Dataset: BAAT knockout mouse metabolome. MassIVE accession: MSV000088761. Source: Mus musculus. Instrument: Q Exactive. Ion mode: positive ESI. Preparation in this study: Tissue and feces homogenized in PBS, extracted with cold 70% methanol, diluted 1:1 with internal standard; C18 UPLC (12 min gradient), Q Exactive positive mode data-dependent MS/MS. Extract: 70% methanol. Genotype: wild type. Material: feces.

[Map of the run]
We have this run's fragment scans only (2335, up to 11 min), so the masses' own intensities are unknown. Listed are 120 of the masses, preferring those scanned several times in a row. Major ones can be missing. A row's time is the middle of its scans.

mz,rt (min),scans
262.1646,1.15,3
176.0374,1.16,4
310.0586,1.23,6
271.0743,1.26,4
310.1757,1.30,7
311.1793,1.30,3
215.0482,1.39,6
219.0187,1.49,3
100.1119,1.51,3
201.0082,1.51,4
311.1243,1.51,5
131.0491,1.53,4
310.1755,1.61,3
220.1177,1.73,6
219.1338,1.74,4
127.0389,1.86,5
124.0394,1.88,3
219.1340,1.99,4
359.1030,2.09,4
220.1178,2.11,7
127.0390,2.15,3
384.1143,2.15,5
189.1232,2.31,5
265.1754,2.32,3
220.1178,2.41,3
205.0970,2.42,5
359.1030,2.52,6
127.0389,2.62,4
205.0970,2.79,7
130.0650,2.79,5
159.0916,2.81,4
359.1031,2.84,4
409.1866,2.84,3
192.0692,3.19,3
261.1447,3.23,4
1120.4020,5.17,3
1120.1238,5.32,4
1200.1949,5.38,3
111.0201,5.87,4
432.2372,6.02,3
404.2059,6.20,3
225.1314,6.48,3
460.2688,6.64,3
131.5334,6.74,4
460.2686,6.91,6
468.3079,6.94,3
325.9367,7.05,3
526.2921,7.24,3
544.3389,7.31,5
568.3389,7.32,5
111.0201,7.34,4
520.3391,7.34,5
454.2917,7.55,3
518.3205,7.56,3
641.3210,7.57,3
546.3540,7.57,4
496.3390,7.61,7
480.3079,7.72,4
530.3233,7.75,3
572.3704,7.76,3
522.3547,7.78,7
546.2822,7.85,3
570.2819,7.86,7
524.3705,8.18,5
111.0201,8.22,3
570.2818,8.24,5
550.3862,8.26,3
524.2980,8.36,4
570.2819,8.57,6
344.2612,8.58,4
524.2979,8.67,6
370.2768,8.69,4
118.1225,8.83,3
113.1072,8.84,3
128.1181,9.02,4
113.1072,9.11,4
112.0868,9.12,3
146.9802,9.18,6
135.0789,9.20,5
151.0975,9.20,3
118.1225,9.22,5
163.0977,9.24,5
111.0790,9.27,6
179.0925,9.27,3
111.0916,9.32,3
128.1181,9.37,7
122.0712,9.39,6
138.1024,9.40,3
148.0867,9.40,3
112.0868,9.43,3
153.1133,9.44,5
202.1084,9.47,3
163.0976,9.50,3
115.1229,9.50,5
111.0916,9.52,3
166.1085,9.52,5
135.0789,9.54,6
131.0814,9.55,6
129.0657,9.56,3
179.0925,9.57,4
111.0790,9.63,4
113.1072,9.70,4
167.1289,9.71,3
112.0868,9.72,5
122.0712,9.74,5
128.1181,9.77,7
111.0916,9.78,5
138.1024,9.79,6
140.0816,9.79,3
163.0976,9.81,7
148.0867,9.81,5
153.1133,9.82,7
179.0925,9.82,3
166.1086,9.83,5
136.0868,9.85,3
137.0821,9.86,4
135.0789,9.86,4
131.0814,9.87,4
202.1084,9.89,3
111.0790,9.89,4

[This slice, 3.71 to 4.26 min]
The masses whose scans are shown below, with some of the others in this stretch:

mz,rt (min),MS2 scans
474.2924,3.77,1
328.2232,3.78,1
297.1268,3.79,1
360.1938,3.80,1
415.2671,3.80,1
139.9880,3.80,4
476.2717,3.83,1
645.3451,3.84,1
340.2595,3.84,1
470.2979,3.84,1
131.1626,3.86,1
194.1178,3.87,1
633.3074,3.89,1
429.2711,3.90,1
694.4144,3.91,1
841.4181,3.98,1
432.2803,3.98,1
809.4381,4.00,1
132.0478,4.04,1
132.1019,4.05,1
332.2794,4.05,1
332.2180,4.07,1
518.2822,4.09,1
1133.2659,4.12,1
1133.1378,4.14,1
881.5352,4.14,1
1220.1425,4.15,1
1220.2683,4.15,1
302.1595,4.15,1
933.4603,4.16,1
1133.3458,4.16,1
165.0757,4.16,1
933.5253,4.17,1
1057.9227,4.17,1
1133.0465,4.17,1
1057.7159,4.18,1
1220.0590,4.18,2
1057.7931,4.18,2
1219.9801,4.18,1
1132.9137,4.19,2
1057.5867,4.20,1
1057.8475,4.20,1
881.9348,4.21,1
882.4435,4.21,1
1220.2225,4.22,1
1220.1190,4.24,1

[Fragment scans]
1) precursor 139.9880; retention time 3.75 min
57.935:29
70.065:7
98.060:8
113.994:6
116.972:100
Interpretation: Reads as inorganic or metal-containing ion. A better scan would help confirm this.

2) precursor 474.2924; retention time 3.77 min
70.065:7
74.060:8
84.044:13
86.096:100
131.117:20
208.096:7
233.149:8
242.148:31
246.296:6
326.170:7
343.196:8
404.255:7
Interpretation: Ion C21H40N5O7+, likely [M+H]+ of C21H39N5O7; structure open.
Peaks:
  m/z 70.065 C4H8N+
  m/z 74.060 C3H8NO+
  m/z 84.044 C4H6NO+
  m/z 86.096 C5H12N+
  m/z 131.117 C6H15N2O+
  m/z 208.096 C11H14NO3+
  m/z 233.149 C10H21N2O4+
  m/z 326.170 C15H24N3O5+ loss of C6H16N2O2
  m/z 343.196 C15H27N4O5+ loss of C6H13NO2

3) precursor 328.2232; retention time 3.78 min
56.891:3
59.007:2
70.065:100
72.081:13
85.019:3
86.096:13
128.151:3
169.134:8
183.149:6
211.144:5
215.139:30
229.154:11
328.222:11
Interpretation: Ion C16H30N3O4+, likely [M+H]+ of C16H29N3O4; structure open.
Peaks:
  m/z 70.065 C4H8N+
  m/z 72.081 C4H10N+
  m/z 86.096 C5H12N+
  m/z 169.134 C9H17N2O+ loss of C7H13NO3
  m/z 183.149 C10H19N2O+ loss of C6H11NO3
  m/z 211.144 C11H19N2O2+ loss of C5H11NO2
  m/z 215.139 C10H19N2O3+ loss of C6H11NO
  m/z 229.154 C11H21N2O3+ loss of C5H9NO
  m/z 328.222 precursor
Candidates for C16H29N3O4 [M+H]+, with the chance of each:
  Ile-Pro-Val, CCC(C)C(N)C(=O)N1CCCC1C(=O)NC(C(=O)O)C(C)C: 0.28
  Leu-Pro-Val, CC(C)CC(N)C(=O)N1CCCC1C(=O)NC(C(=O)O)C(C)C: 0.10
  CCC(C)C(NC(=O)C1CCCN1C(=O)C(N)C(C)C)C(=O)O: 0.03
  not listed: 0.59

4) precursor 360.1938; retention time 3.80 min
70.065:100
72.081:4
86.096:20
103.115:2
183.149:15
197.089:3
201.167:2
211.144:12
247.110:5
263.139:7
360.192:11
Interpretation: Ion C16H30N3O4S+, likely [M+H]+ of C16H29N3O4S; structure open.
Peaks:
  m/z 70.065 C4H8N+
  m/z 72.081 C4H10N+
  m/z 86.096 C5H12N+
  m/z 183.149 C10H19N2O+ loss of C6H11NO3S
  m/z 211.144 C11H19N2O2+ loss of C5H11NO2S
  m/z 247.110 C10H19N2O3S+ loss of C6H11NO
  m/z 263.139 C14H19N2O3+
  m/z 360.192 precursor

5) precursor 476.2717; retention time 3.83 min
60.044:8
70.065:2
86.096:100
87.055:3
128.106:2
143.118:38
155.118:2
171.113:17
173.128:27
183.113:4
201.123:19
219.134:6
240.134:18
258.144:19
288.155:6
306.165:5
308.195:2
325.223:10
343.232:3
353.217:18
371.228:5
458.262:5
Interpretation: Ion C20H38N5O8+, likely [M+H]+ of C20H37N5O8; structure open.
Peaks:
  m/z 60.044 C2H6NO+
  m/z 86.096 C5H12N+
  m/z 143.118 C7H15N2O+
  m/z 171.113 C8H15N2O2+
  m/z 173.128 C8H17N2O2+
  m/z 201.123 C9H17N2O3+
  m/z 219.134 C9H19N2O4+
  m/z 240.134 C11H18N3O3+
  m/z 258.144 C11H20N3O4+
  m/z 288.155 C12H22N3O5+ loss of C8H16N2O3
  m/z 306.165 C12H24N3O6+ loss of C8H14N2O2
  m/z 325.223 C16H29N4O3+ loss of C4H9NO5
  m/z 371.228 C17H31N4O5+ loss of C3H7NO3
  m/z 458.262 C20H36N5O7+ loss of H2O

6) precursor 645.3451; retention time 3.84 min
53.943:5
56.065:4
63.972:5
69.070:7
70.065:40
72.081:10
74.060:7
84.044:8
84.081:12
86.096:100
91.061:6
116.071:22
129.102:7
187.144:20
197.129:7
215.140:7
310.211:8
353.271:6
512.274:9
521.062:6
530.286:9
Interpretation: Ion formula probably C28H49N6O11+. A better scan would help confirm this.
Peaks:
  m/z 69.070 C5H9+
  m/z 70.065 C4H8N+
  m/z 72.081 C4H10N+
  m/z 74.060 C3H8NO+
  m/z 84.044 C4H6NO+
  m/z 84.081 C5H10N+
  m/z 86.096 C5H12N+
  m/z 116.071 C5H10NO2+
  m/z 129.102 C6H13N2O+
  m/z 187.144 C9H19N2O2+
  m/z 197.129 C10H17N2O2+
  m/z 215.140 C10H19N2O3+
  m/z 310.211 C16H28N3O3+
  m/z 353.271 C22H33N4+

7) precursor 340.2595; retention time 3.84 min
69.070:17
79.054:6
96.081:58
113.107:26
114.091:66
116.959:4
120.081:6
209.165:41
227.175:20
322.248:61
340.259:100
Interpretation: Likely O=C1CCCCCNC(=O)CCCCCNC(=O)CCCCCN1 (C18H33N3O3, [M+H]+).
Peaks:
  m/z 69.070 C5H9+
  m/z 79.054 C6H7+
  m/z 96.081 C6H10N+
  m/z 113.107 C6H13N2+
  m/z 114.091 C6H12NO+
  m/z 120.081 C8H10N+
  m/z 209.165 C12H21N2O+ loss of C6H13NO2
  m/z 227.175 C12H23N2O2+ loss of C6H11NO
  m/z 322.248 C18H32N3O2+ loss of H2O
  m/z 340.259 precursor
Candidates for C18H33N3O3 [M+H]+, with the chance of each:
  O=C1CCCCCNC(=O)CCCCCNC(=O)CCCCCN1: 0.75
  not listed: 0.25

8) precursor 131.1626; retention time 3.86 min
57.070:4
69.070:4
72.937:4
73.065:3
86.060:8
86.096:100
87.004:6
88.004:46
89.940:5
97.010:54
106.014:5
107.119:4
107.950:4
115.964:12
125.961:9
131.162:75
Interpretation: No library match. Formula: undetermined.

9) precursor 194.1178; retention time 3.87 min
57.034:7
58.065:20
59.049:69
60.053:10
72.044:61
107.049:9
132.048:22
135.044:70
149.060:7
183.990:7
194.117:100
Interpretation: Ion formula probably C11H16NO2+.
Peaks:
  m/z 57.034 C3H5O+ loss of C8H11NO
  m/z 58.065 C3H8N+ loss of C8H8O2
  m/z 59.049 C3H7O+ loss of C8H9NO
  m/z 72.044 C3H6NO+ loss of C8H10O
  m/z 107.049 C7H7O+ loss of C4H9NO
  m/z 135.044 C8H7O2+ loss of C3H9N
  m/z 149.060 C9H9O2+ loss of C2H7N
  m/z 194.117 precursor

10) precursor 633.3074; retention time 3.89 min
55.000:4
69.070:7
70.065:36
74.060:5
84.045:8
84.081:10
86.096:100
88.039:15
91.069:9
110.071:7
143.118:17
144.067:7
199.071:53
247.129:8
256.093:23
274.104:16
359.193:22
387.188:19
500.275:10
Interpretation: Ion formula probably C26H45N6O12+.
Peaks:
  m/z 69.070 C5H9+
  m/z 70.065 C4H8N+
  m/z 74.060 C3H8NO+
  m/z 84.045 C4H6NO+
  m/z 84.081 C5H10N+
  m/z 86.096 C5H12N+
  m/z 88.039 C3H6NO2+
  m/z 110.071 C5H8N3+
  m/z 143.118 C7H15N2O+
  m/z 199.071 C8H11N2O4+
  m/z 274.104 C10H16N3O6+
  m/z 359.193 C15H27N4O6+
  m/z 500.275 C25H36N6O5+•

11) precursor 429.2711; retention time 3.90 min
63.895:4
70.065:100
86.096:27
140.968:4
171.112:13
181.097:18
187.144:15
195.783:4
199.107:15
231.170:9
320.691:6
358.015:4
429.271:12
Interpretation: Ion C20H37N4O6+, likely [M+H]+ of C20H36N4O6; structure open. A better scan would help confirm this.
Peaks:
  m/z 70.065 C4H8N+
  m/z 86.096 C5H12N+
  m/z 171.112 C8H15N2O2+
  m/z 181.097 C9H13N2O2+
  m/z 187.144 C9H19N2O2+
  m/z 199.107 C9H15N2O3+
  m/z 231.170 C11H23N2O3+ loss of C9H14N2O3
  m/z 429.271 precursor

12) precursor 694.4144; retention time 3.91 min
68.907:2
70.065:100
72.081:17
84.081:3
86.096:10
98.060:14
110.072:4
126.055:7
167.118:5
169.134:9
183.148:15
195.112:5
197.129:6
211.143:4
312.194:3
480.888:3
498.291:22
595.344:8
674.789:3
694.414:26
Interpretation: Ion formula probably C33H56N7O9+.
Peaks:
  m/z 70.065 C4H8N+
  m/z 72.081 C4H10N+
  m/z 86.096 C5H12N+
  m/z 98.060 C5H8NO+
  m/z 110.072 C5H8N3+
  m/z 126.055 C6H8NO2+
  m/z 167.118 C9H15N2O+
  m/z 169.134 C9H17N2O+
  m/z 183.148 C10H19N2O+
  m/z 195.112 C10H15N2O2+
  m/z 197.129 C10H17N2O2+
  m/z 498.291 C23H40N5O7+ loss of C10H16N2O2
  m/z 595.344 C28H47N6O8+ loss of C5H9NO
  m/z 694.414 precursor

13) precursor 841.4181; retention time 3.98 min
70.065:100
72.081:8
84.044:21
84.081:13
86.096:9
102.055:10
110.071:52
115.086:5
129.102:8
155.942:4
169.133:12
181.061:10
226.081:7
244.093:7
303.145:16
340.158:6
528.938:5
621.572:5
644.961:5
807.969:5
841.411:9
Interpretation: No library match. Formula: undetermined. Small ions: 169.133 C9H17N2O+, 129.102 C6H13N2O+, 115.086 C5H11N2O+, 110.071 C5H8N3+, 102.055 C4H8NO2+, 86.096 C5H12N+, 84.081 C5H10N+, 84.044 C4H6NO+, 72.081 C4H10N+, 70.065 C4H8N+. Often a marker: 110.071 (histidine immonium), 84.044 (glutamate or glutamine fragment), 70.065 (proline immonium); isomers are possible.

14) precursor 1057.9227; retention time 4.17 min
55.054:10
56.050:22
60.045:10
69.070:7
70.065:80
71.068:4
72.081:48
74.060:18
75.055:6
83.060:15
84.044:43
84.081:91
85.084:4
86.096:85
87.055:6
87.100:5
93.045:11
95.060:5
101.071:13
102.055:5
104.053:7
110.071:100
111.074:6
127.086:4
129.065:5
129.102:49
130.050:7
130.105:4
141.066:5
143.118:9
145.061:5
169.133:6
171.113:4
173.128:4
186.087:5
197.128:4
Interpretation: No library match. Formula: undetermined. Small ions: 169.133 C9H17N2O+, 145.061 C5H9N2O3+, 143.118 C7H15N2O+, 130.050 C5H8NO3+, 129.102 C6H13N2O+, 129.065 C5H9N2O2+, 110.071 C5H8N3+, 102.055 C4H8NO2+, 101.071 C4H9N2O+, 93.045 C5H5N2+, 87.055 C3H7N2O+, 86.096 C5H12N+, 84.081 C5H10N+, 84.044 C4H6NO+, 83.060 C4H7N2+, 75.055 C2H7N2O+, 74.060 C3H8NO+, 72.081 C4H10N+, 70.065 C4H8N+, 69.070 C5H9+, 60.045 C2H6NO+, 56.050 C3H6N+, 55.054 C4H7+. Often a marker: 110.071 (histidine immonium), 86.096 (leucine or isoleucine immonium), 84.081 (lysine or pipecolate immonium); isomers are possible.

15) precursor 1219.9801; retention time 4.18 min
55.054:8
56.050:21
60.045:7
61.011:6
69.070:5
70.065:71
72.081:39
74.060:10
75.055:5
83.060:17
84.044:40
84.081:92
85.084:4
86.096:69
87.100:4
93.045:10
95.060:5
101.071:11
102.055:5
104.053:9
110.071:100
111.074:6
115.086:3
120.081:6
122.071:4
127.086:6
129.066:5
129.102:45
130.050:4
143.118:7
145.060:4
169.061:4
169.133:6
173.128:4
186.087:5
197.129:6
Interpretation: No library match. Formula: undetermined. Small ions: 169.133 C9H17N2O+, 143.118 C7H15N2O+, 129.102 C6H13N2O+, 127.086 C6H11N2O+, 120.081 C8H10N+, 110.071 C5H8N3+, 102.055 C4H8NO2+, 101.071 C4H9N2O+, 95.060 C5H7N2+, 93.045 C5H5N2+, 86.096 C5H12N+, 84.081 C5H10N+, 84.044 C4H6NO+, 83.060 C4H7N2+, 75.055 C2H7N2O+, 74.060 C3H8NO+, 72.081 C4H10N+, 70.065 C4H8N+, 69.070 C5H9+, 60.045 C2H6NO+, 56.050 C3H6N+, 55.054 C4H7+. Often a marker: 110.071 (histidine immonium), 86.096 (leucine or isoleucine immonium), 84.081 (lysine or pipecolate immonium); isomers are possible.

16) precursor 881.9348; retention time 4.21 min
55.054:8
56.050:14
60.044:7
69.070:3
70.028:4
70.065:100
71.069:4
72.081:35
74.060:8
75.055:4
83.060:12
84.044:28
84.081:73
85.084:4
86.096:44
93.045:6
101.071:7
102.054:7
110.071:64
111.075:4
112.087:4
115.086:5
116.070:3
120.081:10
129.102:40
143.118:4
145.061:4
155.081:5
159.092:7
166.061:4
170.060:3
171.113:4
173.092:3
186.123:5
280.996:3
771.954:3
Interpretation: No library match. Formula: undetermined. Small ions: 159.092 C10H11N2+, 129.102 C6H13N2O+, 120.081 C8H10N+, 110.071 C5H8N3+, 102.054 C4H8NO2+, 101.071 C4H9N2O+, 93.045 C5H5N2+, 86.096 C5H12N+, 84.081 C5H10N+, 84.044 C4H6NO+, 83.060 C4H7N2+, 74.060 C3H8NO+, 72.081 C4H10N+, 70.065 C4H8N+, 60.044 C2H6NO+, 56.050 C3H6N+, 55.054 C4H7+. Often a marker: 110.071 (histidine immonium), 86.096 (leucine or isoleucine immonium), 84.081 (lysine or pipecolate immonium); isomers are possible.

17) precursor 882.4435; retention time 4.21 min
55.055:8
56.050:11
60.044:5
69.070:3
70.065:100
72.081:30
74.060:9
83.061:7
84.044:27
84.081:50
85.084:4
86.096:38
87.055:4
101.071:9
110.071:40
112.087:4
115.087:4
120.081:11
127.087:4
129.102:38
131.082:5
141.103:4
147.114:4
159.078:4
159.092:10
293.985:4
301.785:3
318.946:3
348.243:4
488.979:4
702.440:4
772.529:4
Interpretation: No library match. Formula: undetermined. Small ions: 129.102 C6H13N2O+, 120.081 C8H10N+, 110.071 C5H8N3+, 101.071 C4H9N2O+, 86.096 C5H12N+, 84.081 C5H10N+, 84.044 C4H6NO+, 83.061 C4H7N2+, 74.060 C3H8NO+, 72.081 C4H10N+, 70.065 C4H8N+, 60.044 C2H6NO+, 56.050 C3H6N+, 55.055 C4H7+. Often a marker: 110.071 (histidine immonium), 86.096 (leucine or isoleucine immonium), 84.081 (lysine or pipecolate immonium); isomers are possible.

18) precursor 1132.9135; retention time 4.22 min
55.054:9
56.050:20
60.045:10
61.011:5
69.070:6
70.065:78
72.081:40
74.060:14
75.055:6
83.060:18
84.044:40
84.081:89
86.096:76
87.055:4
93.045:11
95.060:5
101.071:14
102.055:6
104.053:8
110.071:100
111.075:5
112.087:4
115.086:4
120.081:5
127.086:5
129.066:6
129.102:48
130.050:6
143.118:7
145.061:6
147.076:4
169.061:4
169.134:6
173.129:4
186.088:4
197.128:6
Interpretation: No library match. Formula: undetermined. Small ions: 169.134 C9H17N2O+, 145.061 C5H9N2O3+, 143.118 C7H15N2O+, 130.050 C5H8NO3+, 129.102 C6H13N2O+, 129.066 C5H9N2O2+, 110.071 C5H8N3+, 102.055 C4H8NO2+, 101.071 C4H9N2O+, 95.060 C5H7N2+, 93.045 C5H5N2+, 86.096 C5H12N+, 84.081 C5H10N+, 84.044 C4H6NO+, 83.060 C4H7N2+, 75.055 C2H7N2O+, 74.060 C3H8NO+, 72.081 C4H10N+, 70.065 C4H8N+, 69.070 C5H9+, 60.045 C2H6NO+, 56.050 C3H6N+, 55.054 C4H7+. Often a marker: 110.071 (histidine immonium), 86.096 (leucine or isoleucine immonium), 84.081 (lysine or pipecolate immonium); isomers are possible.

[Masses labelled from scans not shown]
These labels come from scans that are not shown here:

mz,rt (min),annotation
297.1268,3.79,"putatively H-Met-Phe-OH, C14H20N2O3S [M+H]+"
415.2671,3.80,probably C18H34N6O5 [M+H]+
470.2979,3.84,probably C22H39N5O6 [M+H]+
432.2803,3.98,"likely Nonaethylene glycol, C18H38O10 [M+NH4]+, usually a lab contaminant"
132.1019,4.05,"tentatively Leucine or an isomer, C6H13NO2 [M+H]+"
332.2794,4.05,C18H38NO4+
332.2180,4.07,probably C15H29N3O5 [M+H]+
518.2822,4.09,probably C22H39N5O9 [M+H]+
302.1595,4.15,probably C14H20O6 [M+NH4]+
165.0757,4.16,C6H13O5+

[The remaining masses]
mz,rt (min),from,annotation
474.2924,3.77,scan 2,probably C21H39N5O7 [M+H]+
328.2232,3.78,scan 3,probably C16H29N3O4 [M+H]+
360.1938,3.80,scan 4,probably C16H29N3O4S [M+H]+
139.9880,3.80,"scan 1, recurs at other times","probably an inorganic or metal-containing ion (perhaps background, or a peak's tail)"
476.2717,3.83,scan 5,probably C20H37N5O8 [M+H]+
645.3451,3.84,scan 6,tentatively C28H49N6O11+
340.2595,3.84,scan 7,"likely O=C1CCCCCNC(=O)CCCCCNC(=O)CCCCCN1, C18H33N3O3 [M+H]+, usually a lab contaminant"
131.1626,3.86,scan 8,unassigned
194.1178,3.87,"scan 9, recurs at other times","tentatively C11H16NO2+ (perhaps background, or a peak's tail)"
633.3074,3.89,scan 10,tentatively C26H45N6O12+
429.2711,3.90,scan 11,probably C20H36N4O6 [M+H]+
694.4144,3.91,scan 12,tentatively C33H56N7O9+
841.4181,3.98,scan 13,unassigned
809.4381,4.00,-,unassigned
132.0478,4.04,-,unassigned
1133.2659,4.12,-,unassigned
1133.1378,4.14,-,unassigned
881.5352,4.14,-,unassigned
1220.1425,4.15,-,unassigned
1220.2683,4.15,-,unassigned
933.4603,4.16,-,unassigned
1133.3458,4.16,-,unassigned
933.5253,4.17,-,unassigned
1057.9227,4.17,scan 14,unassigned
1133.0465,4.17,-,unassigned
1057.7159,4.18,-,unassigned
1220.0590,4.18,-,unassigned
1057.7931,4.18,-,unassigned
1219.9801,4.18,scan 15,unassigned
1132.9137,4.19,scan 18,unassigned
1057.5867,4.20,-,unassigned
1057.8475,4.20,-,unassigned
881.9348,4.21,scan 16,unassigned
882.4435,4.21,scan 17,unassigned
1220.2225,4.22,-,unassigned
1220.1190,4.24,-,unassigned